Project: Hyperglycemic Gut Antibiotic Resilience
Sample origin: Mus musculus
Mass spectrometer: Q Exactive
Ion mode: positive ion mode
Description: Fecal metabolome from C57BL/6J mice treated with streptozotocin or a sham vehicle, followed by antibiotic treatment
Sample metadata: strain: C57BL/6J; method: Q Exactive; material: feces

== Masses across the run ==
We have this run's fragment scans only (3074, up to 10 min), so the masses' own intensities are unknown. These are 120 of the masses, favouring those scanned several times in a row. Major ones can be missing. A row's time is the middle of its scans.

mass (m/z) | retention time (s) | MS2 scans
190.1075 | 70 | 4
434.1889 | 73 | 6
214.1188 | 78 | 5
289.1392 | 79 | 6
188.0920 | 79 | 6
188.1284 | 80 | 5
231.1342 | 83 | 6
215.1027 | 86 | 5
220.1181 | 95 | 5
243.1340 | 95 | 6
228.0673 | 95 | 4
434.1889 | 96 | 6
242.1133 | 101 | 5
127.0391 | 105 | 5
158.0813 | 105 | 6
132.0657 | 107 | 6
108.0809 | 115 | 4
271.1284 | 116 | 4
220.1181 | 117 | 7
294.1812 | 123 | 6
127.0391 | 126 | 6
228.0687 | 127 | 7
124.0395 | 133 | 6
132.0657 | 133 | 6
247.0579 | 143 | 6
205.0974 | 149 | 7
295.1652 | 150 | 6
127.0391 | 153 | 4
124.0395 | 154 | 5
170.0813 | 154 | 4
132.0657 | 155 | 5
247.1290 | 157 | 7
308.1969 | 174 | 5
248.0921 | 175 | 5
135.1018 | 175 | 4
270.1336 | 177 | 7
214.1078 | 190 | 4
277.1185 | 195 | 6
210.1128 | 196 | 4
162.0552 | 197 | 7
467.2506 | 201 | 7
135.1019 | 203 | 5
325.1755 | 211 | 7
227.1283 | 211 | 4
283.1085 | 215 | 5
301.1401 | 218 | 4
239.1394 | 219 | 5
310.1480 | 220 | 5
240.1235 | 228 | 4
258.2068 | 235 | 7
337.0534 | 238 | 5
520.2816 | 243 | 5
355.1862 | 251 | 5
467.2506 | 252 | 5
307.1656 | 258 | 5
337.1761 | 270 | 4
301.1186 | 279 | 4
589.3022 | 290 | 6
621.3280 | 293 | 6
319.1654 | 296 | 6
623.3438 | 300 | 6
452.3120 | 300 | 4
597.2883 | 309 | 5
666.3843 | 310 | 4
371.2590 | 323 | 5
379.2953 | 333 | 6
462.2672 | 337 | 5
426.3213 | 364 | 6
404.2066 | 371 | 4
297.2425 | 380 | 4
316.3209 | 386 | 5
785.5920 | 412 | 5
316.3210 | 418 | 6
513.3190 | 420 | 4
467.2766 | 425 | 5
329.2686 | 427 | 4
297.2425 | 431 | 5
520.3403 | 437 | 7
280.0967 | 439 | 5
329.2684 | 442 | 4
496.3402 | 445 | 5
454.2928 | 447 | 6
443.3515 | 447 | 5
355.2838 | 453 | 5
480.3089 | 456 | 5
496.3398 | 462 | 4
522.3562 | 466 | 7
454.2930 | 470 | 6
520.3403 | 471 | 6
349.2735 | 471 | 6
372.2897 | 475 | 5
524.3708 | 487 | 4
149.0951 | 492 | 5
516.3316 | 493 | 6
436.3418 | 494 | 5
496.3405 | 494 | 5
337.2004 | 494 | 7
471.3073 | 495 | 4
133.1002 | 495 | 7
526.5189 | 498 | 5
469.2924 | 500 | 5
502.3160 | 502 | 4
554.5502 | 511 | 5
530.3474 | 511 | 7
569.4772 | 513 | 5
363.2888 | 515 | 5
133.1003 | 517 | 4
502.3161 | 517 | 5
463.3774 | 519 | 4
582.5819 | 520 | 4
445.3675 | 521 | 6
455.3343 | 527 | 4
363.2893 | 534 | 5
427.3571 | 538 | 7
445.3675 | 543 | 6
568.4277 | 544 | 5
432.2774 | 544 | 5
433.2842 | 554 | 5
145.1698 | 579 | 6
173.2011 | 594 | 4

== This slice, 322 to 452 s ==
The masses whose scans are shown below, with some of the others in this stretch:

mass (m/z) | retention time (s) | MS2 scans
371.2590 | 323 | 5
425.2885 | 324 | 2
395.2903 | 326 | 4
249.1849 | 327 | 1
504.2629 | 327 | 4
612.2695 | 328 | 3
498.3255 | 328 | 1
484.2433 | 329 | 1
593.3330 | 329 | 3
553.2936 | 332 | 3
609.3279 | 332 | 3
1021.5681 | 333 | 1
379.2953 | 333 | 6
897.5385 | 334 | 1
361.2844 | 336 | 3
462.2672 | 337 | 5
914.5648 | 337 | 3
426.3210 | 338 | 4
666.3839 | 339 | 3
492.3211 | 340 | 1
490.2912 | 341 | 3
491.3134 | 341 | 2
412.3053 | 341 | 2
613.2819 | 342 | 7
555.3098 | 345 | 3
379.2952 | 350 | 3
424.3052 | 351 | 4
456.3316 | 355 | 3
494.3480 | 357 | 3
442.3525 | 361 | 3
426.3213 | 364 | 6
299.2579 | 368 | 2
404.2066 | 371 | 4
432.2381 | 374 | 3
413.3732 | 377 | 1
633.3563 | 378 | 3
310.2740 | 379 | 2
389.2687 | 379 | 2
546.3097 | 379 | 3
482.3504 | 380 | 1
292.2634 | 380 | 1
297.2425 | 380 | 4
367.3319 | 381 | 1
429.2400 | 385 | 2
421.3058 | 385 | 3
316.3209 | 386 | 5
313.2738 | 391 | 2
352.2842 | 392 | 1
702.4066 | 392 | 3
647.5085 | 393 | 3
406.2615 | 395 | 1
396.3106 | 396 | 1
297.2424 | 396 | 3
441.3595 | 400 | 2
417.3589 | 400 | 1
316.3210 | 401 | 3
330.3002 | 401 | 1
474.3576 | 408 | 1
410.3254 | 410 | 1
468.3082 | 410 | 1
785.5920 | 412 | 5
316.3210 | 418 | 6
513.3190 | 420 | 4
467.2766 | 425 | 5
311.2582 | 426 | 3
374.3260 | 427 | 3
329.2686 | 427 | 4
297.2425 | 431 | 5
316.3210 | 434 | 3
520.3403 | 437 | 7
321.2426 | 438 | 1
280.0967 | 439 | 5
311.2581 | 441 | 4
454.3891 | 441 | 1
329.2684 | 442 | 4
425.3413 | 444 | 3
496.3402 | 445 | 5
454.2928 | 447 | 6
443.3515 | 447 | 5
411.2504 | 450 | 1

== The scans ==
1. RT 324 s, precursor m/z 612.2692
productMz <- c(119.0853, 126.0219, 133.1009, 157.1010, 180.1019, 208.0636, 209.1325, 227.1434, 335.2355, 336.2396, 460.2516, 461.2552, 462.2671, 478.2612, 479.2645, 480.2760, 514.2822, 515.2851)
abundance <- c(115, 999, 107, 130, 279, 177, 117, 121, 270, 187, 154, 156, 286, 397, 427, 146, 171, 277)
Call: Ion C26H47N2O10S2+, likely [M+NH4]+ of C26H43NO10S2; structure open. The selected precursor is its M+1 isotope peak.

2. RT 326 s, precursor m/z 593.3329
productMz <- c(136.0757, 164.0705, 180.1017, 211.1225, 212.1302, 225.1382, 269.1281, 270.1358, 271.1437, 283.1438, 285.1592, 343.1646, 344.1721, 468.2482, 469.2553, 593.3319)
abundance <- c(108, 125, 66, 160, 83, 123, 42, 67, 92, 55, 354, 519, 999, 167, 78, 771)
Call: Ion C33H45N4O6+, likely [M+H]+ of C33H44N4O6; structure open.
Peak formulas, by exact mass:
  136.0757 C8H10NO+
  164.0705 C9H10NO2+
  180.1017 C10H14NO2+
  211.1225 C14H15N2+
  225.1382 C15H17N2+
  269.1281 C16H17N2O2+
  271.1437 C16H19N2O2+
  283.1438 C17H19N2O2+
  285.1592 C17H21N2O2+
  343.1646 C19H23N2O4+
  344.1721 C19H24N2O4+•
  468.2482 C26H34N3O5+
  593.3319 C33H45N4O6+ (precursor)
Structure candidates for C33H44N4O6 [M+H]+, most likely first:
  CCC1=C(C)C(CC2=NC(=Cc3[nH]c(CC4NC(=O)C(C)C4CC)c(C)c3CCC(=O)O)C(CCC(=O)O)=C2C)NC1=O (in silico), p=17%
  something else, p=83%

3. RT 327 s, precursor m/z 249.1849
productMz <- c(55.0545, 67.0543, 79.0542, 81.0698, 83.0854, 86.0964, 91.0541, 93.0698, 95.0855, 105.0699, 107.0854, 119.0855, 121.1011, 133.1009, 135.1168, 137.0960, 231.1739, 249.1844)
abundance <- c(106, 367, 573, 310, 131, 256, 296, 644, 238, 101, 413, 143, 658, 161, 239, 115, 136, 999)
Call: Mass differences fit H2O to 231.1739. Small ions: 137.0960 C9H13O+, 135.1168 C10H15+, 133.1009 C10H13+, 121.1011 C9H13+, 119.0855 C9H11+, 107.0854 C8H11+, 105.0699 C8H9+, 95.0855 C7H11+, 93.0698 C7H9+, 91.0541 C7H7+, 86.0964 C5H12N+, 83.0854 C6H11+, 81.0698 C6H9+, 79.0542 C6H7+, 67.0543 C5H7+, 55.0545 C4H7+. Often a marker: 91.0541 (benzyl or tropylium), 86.0964 (leucine or isoleucine immonium); isomers are possible. Formula: undetermined. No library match.

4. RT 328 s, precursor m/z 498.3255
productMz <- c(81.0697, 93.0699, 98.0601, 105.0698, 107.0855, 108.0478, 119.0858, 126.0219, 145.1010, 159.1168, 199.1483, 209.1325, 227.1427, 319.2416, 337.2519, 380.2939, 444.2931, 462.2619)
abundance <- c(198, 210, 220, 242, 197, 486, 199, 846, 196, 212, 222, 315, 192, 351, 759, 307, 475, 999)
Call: Tentative composition C27H48NO5S+.
Peak formulas, by exact mass:
  81.0697 C6H9+
  93.0699 C7H9+
  98.0601 C5H8NO+
  105.0698 C8H9+
  107.0855 C8H11+
  108.0478 C3H10NOS+
  119.0858 C9H11+
  126.0219 C2H8NO3S+
  145.1010 C11H13+
  159.1168 C12H15+
  199.1483 C15H19+
  209.1325 C16H17+
  227.1427 C16H19O+
  319.2416 C24H31+
  337.2519 C24H33O+
  380.2939 C26H38NO+
  444.2931 C27H42NO2S+

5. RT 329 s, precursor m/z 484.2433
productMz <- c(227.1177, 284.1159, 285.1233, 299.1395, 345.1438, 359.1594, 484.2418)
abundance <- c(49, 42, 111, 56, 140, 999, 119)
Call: Tentative formulas, best first: C26H34N3O6+ 0.11. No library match.

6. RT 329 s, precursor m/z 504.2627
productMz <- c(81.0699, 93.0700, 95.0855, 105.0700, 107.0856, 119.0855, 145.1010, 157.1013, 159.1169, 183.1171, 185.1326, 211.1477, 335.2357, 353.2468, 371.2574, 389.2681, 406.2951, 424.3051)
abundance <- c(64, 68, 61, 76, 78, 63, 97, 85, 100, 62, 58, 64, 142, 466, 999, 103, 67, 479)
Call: The ion is C24H42NO8S+.

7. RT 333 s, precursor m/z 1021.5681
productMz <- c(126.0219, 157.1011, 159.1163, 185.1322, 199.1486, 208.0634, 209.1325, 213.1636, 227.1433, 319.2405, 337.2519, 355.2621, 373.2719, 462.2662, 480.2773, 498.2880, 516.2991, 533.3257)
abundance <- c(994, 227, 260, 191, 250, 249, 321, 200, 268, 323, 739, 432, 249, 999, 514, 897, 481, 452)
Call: Tentative composition C54H85O18+. Another ion of the same compound would help confirm this.
Peak formulas, by exact mass:
  157.1011 C12H13+
  159.1163 C12H15+
  185.1322 C14H17+
  199.1486 C15H19+
  209.1325 C16H17+
  213.1636 C16H21+
  227.1433 C16H19O+
  319.2405 C24H31+
  337.2519 C24H33O+
  355.2621 C24H35O2+
  373.2719 C24H37O3+

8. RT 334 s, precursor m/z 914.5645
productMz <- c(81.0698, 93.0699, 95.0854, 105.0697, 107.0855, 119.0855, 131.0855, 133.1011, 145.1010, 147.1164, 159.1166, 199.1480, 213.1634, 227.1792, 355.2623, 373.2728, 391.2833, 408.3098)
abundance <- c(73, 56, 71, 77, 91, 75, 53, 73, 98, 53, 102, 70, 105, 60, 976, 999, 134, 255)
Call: Small ions: 159.1166 C12H15+, 147.1164 C11H15+, 145.1010 C11H13+, 133.1011 C10H13+, 131.0855 C10H11+, 119.0855 C9H11+, 107.0855 C8H11+, 105.0697 C8H9+, 95.0854 C7H11+, 93.0699 C7H9+, 81.0698 C6H9+. Formula: undetermined. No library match.

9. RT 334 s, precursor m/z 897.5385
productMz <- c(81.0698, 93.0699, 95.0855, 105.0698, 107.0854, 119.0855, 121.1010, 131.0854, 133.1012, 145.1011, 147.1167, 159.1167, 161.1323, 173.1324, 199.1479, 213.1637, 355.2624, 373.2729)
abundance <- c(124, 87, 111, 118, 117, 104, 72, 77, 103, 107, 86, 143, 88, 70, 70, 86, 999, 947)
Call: Small ions: 173.1324 C13H17+, 161.1323 C12H17+, 159.1167 C12H15+, 147.1167 C11H15+, 145.1011 C11H13+, 133.1012 C10H13+, 131.0854 C10H11+, 121.1010 C9H13+, 119.0855 C9H11+, 107.0854 C8H11+, 105.0698 C8H9+, 95.0855 C7H11+, 93.0699 C7H9+, 81.0698 C6H9+. Formula: undetermined. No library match.

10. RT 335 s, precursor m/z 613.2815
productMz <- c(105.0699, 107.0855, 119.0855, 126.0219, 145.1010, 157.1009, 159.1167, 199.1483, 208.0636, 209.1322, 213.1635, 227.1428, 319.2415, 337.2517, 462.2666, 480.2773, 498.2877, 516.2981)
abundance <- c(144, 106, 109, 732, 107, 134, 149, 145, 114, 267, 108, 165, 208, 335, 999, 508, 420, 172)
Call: The ion is C26H49N2O10S2+. Likely class: Steroids and steroid derivatives.
Peak formulas, by exact mass:
  105.0699 C8H9+
  107.0855 C8H11+
  119.0855 C9H11+
  126.0219 C2H8NO3S+
  145.1010 C11H13+
  157.1009 C12H13+
  159.1167 C12H15+
  199.1483 C15H19+
  208.0636 C7H14NO4S+
  213.1635 C16H21+
  227.1428 C16H19O+
  516.2981 C26H46NO7S+

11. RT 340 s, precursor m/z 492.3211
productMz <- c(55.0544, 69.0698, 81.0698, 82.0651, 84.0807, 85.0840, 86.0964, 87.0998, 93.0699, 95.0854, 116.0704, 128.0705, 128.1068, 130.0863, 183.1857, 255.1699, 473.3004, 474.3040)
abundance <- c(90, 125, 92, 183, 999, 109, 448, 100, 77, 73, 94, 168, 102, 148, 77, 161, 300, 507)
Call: Small ions: 130.0863 C6H12NO2+, 128.1068 C7H14NO+, 128.0705 C6H10NO2+, 116.0704 C5H10NO2+, 95.0854 C7H11+, 93.0699 C7H9+, 86.0964 C5H12N+, 84.0807 C5H10N+, 82.0651 C5H8N+, 81.0698 C6H9+, 69.0698 C5H9+, 55.0544 C4H7+. Often a marker: 86.0964 (leucine or isoleucine immonium), 84.0807 (lysine or pipecolate immonium); isomers are possible. Formula: undetermined. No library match.

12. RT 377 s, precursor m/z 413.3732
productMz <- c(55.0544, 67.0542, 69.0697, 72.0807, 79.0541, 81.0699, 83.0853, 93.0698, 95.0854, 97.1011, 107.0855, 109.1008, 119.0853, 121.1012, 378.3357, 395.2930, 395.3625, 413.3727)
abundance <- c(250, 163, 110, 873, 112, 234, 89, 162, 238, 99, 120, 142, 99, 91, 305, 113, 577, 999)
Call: Ion C24H49N2O3+, likely [M+H]+ of C24H48N2O3; structure open.
Peak formulas, by exact mass:
  55.0544 C4H7+
  67.0542 C5H7+
  69.0697 C5H9+
  72.0807 C4H10N+
  79.0541 C6H7+
  81.0699 C6H9+
  83.0853 C6H11+
  93.0698 C7H9+
  95.0854 C7H11+
  97.1011 C7H13+
  107.0855 C8H11+
  109.1008 C8H13+
  119.0853 C9H11+
  121.1012 C9H13+
  378.3357 C24H44NO2+
  395.3625 C24H47N2O2+
  413.3727 C24H49N2O3+ (precursor)

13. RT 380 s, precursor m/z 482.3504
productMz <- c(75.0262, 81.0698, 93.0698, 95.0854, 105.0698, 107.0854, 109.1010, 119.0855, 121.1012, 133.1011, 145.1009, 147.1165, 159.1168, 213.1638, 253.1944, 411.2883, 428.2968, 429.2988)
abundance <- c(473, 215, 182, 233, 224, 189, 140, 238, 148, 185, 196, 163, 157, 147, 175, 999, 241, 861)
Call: Ion C27H48NO6+, likely [M+NH4]+ of C27H44O6; structure open.
Peak formulas, by exact mass:
  81.0698 C6H9+
  93.0698 C7H9+
  95.0854 C7H11+
  105.0698 C8H9+
  107.0854 C8H11+
  109.1010 C8H13+
  119.0855 C9H11+
  121.1012 C9H13+
  133.1011 C10H13+
  145.1009 C11H13+
  147.1165 C11H15+
  159.1168 C12H15+
  213.1638 C16H21+
  253.1944 C19H25+
  411.2883 C27H39O3+
  429.2988 C27H41O4+

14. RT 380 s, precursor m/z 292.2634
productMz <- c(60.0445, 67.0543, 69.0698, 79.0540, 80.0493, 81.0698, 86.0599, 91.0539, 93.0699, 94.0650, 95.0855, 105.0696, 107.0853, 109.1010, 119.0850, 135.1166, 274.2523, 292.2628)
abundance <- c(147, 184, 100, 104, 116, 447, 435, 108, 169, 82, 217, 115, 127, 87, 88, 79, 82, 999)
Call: The ion is C19H34NO+.
Peak formulas, by exact mass:
  60.0445 C2H6NO+
  67.0543 C5H7+
  69.0698 C5H9+
  79.0540 C6H7+
  80.0493 C5H6N+
  81.0698 C6H9+
  86.0599 C4H8NO+
  91.0539 C7H7+
  93.0699 C7H9+
  94.0650 C6H8N+
  95.0855 C7H11+
  105.0696 C8H9+
  107.0853 C8H11+
  109.1010 C8H13+
  119.0850 C9H11+
  135.1166 C10H15+
  274.2523 C19H32N+
  292.2628 C19H34NO+ (precursor)

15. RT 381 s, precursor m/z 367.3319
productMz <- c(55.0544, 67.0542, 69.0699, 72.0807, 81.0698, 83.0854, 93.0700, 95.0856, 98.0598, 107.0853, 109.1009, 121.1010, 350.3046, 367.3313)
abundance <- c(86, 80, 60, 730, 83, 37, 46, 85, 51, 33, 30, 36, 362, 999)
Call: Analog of FA 19:2 amide of putrescine; mass difference +1.9793, +O -CH2. 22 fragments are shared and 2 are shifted. Ion C22H43N2O2+, neutral C22H42N2O2.
Peak formulas, by exact mass:
  55.0544 C4H7+
  67.0542 C5H7+
  69.0699 C5H9+
  72.0807 C4H10N+
  81.0698 C6H9+
  83.0854 C6H11+
  93.0700 C7H9+
  95.0856 C7H11+
  98.0598 C5H8NO+
  107.0853 C8H11+
  109.1009 C8H13+
  121.1010 C9H13+
  350.3046 C22H40NO2+
  367.3313 C22H43N2O2+ (precursor)

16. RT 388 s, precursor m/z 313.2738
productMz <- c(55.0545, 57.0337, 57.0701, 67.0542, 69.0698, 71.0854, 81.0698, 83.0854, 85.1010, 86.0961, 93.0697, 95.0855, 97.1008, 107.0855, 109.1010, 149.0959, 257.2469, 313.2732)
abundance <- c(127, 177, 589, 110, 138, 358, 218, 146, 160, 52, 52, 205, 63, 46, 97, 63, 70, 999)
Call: Probably MG 16:0, C19H38O4, as [M+H-H2O]+.
Peak formulas, by exact mass:
  55.0545 C4H7+
  57.0337 C3H5O+
  57.0701 C4H9+
  67.0542 C5H7+
  69.0698 C5H9+
  71.0854 C5H11+
  81.0698 C6H9+
  83.0854 C6H11+
  85.1010 C6H13+
  93.0697 C7H9+
  95.0855 C7H11+
  97.1008 C7H13+
  107.0855 C8H11+
  109.1010 C8H13+
  149.0959 C10H13O+
  257.2469 C16H33O2+
  313.2732 C19H37O3+ (precursor)

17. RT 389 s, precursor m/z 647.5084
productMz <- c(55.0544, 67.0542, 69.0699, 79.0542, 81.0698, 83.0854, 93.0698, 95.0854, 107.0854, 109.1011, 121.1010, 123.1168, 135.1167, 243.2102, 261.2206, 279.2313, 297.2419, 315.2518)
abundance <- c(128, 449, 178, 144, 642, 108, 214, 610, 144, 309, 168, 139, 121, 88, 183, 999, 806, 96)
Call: The ion is C36H71O9+. Another ion of the same compound would help confirm this.
Peak formulas, by exact mass:
  55.0544 C4H7+
  67.0542 C5H7+
  69.0699 C5H9+
  79.0542 C6H7+
  81.0698 C6H9+
  83.0854 C6H11+
  93.0698 C7H9+
  95.0854 C7H11+
  107.0854 C8H11+
  109.1011 C8H13+
  121.1010 C9H13+
  123.1168 C9H15+
  135.1167 C10H15+
  243.2102 C18H27+
  261.2206 C18H29O+
  279.2313 C18H31O2+
  297.2419 C18H33O3+
  315.2518 C18H35O4+

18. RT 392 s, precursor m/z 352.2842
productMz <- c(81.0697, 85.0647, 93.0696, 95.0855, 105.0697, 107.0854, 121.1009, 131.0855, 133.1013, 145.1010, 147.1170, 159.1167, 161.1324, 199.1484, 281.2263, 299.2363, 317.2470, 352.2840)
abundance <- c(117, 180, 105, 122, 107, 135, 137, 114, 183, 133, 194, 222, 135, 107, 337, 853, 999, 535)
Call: The ion is C21H38NO3+. Likely class: Steroids and steroid derivatives.
Peak formulas, by exact mass:
  81.0697 C6H9+
  85.0647 C5H9O+
  93.0696 C7H9+
  95.0855 C7H11+
  105.0697 C8H9+
  107.0854 C8H11+
  121.1009 C9H13+
  131.0855 C10H11+
  133.1013 C10H13+
  145.1010 C11H13+
  147.1170 C11H15+
  159.1167 C12H15+
  161.1324 C12H17+
  281.2263 C21H29+
  299.2363 C21H31O+
  317.2470 C21H33O2+
  352.2840 C21H38NO3+ (precursor)

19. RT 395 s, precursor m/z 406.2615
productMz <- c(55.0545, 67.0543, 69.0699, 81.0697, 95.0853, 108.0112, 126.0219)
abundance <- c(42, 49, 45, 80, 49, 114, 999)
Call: Ion C20H40NO5S+, likely [M+H]+ of C20H39NO5S; structure open.
Peak formulas, by exact mass:
  55.0545 C4H7+
  67.0543 C5H7+
  69.0699 C5H9+
  81.0697 C6H9+
  95.0853 C7H11+
  108.0112 C2H6NO2S+
  126.0219 C2H8NO3S+

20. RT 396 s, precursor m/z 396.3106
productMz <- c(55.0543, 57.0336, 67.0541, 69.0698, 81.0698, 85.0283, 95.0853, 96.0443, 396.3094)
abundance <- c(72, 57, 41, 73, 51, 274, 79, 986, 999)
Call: The ion is C23H42NO4+.
Peak formulas, by exact mass:
  55.0543 C4H7+
  57.0336 C3H5O+
  67.0541 C5H7+
  69.0698 C5H9+
  81.0698 C6H9+
  85.0283 C4H5O2+
  95.0853 C7H11+
  96.0443 C5H6NO+
  396.3094 C23H42NO4+ (precursor)

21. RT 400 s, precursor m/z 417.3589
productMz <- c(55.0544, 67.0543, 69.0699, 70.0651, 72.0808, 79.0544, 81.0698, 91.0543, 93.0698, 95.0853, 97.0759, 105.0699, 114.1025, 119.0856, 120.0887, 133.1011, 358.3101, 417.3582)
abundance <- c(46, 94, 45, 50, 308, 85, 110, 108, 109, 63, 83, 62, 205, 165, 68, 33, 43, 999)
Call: Ion C25H45N4O+, likely [M+H]+ of C25H44N4O; structure open.
Peak formulas, by exact mass:
  55.0544 C4H7+
  67.0543 C5H7+
  69.0699 C5H9+
  70.0651 C4H8N+
  72.0808 C4H10N+
  79.0544 C6H7+
  81.0698 C6H9+
  91.0543 C7H7+
  93.0698 C7H9+
  95.0853 C7H11+
  97.0759 C5H9N2+
  105.0699 C8H9+
  114.1025 C5H12N3+
  119.0856 C9H11+
  133.1011 C10H13+
  358.3101 C24H40NO+
  417.3582 C25H45N4O+ (precursor)

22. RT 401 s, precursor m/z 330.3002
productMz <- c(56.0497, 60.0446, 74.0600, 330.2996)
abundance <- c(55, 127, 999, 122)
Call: The ion is C19H40NO3+.
Peak formulas, by exact mass:
  56.0497 C3H6N+
  60.0446 C2H6NO+
  74.0600 C3H8NO+
  330.2996 C19H40NO3+ (precursor)

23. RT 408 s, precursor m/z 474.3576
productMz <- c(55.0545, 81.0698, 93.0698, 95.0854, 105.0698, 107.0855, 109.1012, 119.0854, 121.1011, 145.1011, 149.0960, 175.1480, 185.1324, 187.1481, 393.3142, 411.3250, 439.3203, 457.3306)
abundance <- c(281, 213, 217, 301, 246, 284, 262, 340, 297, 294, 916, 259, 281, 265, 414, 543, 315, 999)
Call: The ion is C29H48NO4+.
Peak formulas, by exact mass:
  55.0545 C4H7+
  81.0698 C6H9+
  93.0698 C7H9+
  95.0854 C7H11+
  105.0698 C8H9+
  107.0855 C8H11+
  109.1012 C8H13+
  119.0854 C9H11+
  121.1011 C9H13+
  145.1011 C11H13+
  149.0960 C10H13O+
  175.1480 C13H19+
  185.1324 C14H17+
  187.1481 C14H19+
  393.3142 C28H41O+
  411.3250 C28H43O2+
  439.3203 C29H43O3+
  457.3306 C29H45O4+

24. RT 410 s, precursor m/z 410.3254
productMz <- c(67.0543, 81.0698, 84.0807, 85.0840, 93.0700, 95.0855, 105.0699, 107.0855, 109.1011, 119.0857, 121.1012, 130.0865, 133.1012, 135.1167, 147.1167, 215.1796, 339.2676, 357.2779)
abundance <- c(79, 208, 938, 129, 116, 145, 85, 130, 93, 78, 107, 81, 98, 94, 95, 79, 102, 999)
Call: The ion is C24H44NO4+.
Peak formulas, by exact mass:
  67.0543 C5H7+
  81.0698 C6H9+
  93.0700 C7H9+
  95.0855 C7H11+
  105.0699 C8H9+
  107.0855 C8H11+
  109.1011 C8H13+
  119.0857 C9H11+
  121.1012 C9H13+
  133.1012 C10H13+
  135.1167 C10H15+
  147.1167 C11H15+
  215.1796 C16H23+
  339.2676 C24H35O+
  357.2779 C24H37O2+

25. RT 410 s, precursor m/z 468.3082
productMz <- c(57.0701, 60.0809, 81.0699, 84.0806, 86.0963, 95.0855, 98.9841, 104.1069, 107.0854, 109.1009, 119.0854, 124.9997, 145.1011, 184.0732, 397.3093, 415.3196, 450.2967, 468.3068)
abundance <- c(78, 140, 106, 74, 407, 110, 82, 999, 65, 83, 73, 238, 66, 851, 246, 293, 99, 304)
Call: Fragments are those of a lysophosphatidylcholine. Mass fits LPC 14:0, C22H46NO7P, as [M+H]+.
Peak formulas, by exact mass:
  57.0701 C4H9+
  60.0809 C3H10N+
  81.0699 C6H9+
  84.0806 C5H10N+
  86.0963 C5H12N+
  95.0855 C7H11+
  98.9841 H4O4P+
  104.1069 C5H14NO+
  107.0854 C8H11+
  109.1009 C8H13+
  119.0854 C9H11+
  124.9997 C2H6O4P+
  145.1011 C11H13+
  184.0732 C5H15NO4P+
  397.3093 C20H46O5P+
  450.2967 C22H45NO6P+
  468.3068 C22H47NO7P+ (precursor)

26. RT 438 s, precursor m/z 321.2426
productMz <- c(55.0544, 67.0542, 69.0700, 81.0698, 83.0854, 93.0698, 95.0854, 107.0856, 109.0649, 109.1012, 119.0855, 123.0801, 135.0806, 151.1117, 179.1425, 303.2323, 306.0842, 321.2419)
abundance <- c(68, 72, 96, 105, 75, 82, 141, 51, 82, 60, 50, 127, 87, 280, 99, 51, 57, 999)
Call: Tentative composition C20H33O3+. A better scan would help confirm this.
Peak formulas, by exact mass:
  55.0544 C4H7+
  67.0542 C5H7+
  69.0700 C5H9+
  81.0698 C6H9+
  83.0854 C6H11+
  93.0698 C7H9+
  95.0854 C7H11+
  107.0856 C8H11+
  109.0649 C7H9O+
  109.1012 C8H13+
  119.0855 C9H11+
  123.0801 C8H11O+
  135.0806 C9H11O+
  151.1117 C10H15O+
  179.1425 C12H19O+
  303.2323 C20H31O2+
  321.2419 C20H33O3+ (precursor)

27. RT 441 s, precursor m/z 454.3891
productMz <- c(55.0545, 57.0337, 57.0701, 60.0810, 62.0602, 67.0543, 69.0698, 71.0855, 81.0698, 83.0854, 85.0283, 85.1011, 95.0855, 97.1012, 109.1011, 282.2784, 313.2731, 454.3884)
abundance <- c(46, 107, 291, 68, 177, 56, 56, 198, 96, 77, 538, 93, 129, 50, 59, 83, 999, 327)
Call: Tentative formulas, best first: C27H52NO4+ 0.89. If C27H52NO4+: assigned ions: 313.2731 C19H37O3+, 282.2784 C18H36NO+, 109.1011 C8H13+, 97.1012 C7H13+, 95.0855 C7H11+, 85.1011 C6H13+, 85.0283 C4H5O2+, 83.0854 C6H11+, 81.0698 C6H9+, 71.0855 C5H11+, 69.0698 C5H9+, 67.0543 C5H7+, 62.0602 C2H8NO+, 60.0810 C3H10N+, 57.0701 C4H9+, 57.0337 C3H5O+, 55.0545 C4H7+. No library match.

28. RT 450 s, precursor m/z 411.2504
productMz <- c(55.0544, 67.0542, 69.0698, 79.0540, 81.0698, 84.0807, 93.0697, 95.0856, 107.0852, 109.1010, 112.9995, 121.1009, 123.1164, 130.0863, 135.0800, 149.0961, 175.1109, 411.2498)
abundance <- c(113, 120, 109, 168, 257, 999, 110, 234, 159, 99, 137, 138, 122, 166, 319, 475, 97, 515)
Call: Small ions: 149.0961 C10H13O+, 130.0863 C6H12NO2+, 123.1164 C9H15+, 121.1009 C9H13+, 109.1010 C8H13+, 107.0852 C8H11+, 95.0856 C7H11+, 93.0697 C7H9+, 84.0807 C5H10N+, 81.0698 C6H9+, 79.0540 C6H7+, 69.0698 C5H9+, 67.0542 C5H7+, 55.0544 C4H7+. Often a marker: 84.0807 (lysine or pipecolate immonium); isomers are possible. Tentative formulas, best first: C21H35N2O6+ 0.13. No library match.

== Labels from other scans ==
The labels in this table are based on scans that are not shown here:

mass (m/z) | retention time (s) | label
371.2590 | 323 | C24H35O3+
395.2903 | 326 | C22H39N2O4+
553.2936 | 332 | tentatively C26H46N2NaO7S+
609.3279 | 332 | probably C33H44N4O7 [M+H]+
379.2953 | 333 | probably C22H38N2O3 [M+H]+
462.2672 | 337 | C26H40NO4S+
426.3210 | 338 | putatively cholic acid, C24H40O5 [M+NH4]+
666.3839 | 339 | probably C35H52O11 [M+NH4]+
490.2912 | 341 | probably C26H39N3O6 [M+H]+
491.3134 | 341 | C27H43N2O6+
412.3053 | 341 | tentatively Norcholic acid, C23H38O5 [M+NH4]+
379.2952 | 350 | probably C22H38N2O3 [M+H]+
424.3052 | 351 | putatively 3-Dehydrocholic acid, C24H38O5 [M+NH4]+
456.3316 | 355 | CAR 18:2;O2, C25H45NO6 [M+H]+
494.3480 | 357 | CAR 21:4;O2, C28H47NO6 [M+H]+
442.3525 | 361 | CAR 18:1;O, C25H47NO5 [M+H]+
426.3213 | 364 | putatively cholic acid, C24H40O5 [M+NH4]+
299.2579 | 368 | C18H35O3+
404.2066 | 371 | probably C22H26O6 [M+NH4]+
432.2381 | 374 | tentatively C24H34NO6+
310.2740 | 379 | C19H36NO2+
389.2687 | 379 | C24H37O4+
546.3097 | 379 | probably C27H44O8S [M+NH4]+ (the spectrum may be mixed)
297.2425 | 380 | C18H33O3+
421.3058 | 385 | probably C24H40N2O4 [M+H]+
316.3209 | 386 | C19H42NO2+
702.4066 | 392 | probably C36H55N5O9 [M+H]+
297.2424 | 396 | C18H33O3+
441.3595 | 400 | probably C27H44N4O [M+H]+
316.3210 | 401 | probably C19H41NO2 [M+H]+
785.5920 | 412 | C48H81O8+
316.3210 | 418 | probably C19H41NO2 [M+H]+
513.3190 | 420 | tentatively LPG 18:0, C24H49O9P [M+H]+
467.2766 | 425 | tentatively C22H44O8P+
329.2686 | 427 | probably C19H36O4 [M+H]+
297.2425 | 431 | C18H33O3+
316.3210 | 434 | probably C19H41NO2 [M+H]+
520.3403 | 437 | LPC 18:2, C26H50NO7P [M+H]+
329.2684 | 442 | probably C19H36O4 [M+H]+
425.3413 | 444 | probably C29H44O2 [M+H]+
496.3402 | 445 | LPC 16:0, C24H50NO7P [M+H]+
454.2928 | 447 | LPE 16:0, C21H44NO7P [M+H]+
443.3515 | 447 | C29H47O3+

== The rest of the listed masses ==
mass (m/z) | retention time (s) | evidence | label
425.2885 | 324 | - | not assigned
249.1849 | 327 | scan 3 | not assigned
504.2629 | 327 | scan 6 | probably C24H42NO8S+
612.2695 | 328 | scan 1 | perhaps an isotope peak of C26H47N2O10S2+
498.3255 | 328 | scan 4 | tentatively C27H48NO5S+
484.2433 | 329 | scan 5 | not assigned
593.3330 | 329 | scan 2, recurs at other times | probably C33H44N4O6 [M+H]+ (perhaps background, or a peak's tail)
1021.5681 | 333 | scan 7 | tentatively C54H85O18+
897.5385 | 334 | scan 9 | not assigned
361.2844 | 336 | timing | probably [M+H-H2O]+ of the molecule that gives 379.2953 (C22H38N2O3)
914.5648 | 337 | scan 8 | not assigned
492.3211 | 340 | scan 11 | not assigned
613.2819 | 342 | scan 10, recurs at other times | C26H49N2O10S2+ (perhaps background, or a peak's tail)
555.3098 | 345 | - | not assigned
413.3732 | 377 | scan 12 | probably C24H48N2O3 [M+H]+
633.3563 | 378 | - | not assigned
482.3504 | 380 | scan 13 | probably C27H44O6 [M+NH4]+
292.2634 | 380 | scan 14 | C19H34NO+
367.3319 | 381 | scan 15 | C22H43N2O2+
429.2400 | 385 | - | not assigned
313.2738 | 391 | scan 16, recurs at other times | likely MG 16:0, C19H38O4 [M+H-H2O]+ (perhaps background, or a peak's tail)
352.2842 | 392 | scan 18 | C21H38NO3+
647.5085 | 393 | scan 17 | probably C36H71O9+
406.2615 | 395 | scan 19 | probably C20H39NO5S [M+H]+
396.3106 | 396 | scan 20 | C23H42NO4+
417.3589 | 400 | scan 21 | probably C25H44N4O [M+H]+
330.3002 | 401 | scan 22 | C19H40NO3+
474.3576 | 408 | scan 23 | C29H48NO4+
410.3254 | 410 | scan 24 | C24H44NO4+
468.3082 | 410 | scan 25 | LPC 14:0, C22H46NO7P [M+H]+
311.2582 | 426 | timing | probably [M+H-H2O]+ of the molecule that gives 329.2686 (C19H36O4)
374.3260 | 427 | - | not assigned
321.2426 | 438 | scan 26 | tentatively C20H33O3+
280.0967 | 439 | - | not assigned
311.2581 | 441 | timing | probably [M+H-H2O]+ of the molecule that gives 329.2684 (C19H36O4)
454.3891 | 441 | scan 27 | not assigned
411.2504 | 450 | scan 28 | not assigned

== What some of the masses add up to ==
- At 333 s, 2 masses probably come from one molecule, C22H38N2O3: 379.2953 [M+H]+ and 361.2844 [M+H-H2O]+.
- At 427 s, 2 masses probably come from one molecule, C19H36O4: 329.2686 [M+H]+ and 311.2582 [M+H-H2O]+.
- At 442 s, 2 masses probably come from one molecule, C19H36O4: 329.2684 [M+H]+ and 311.2581 [M+H-H2O]+.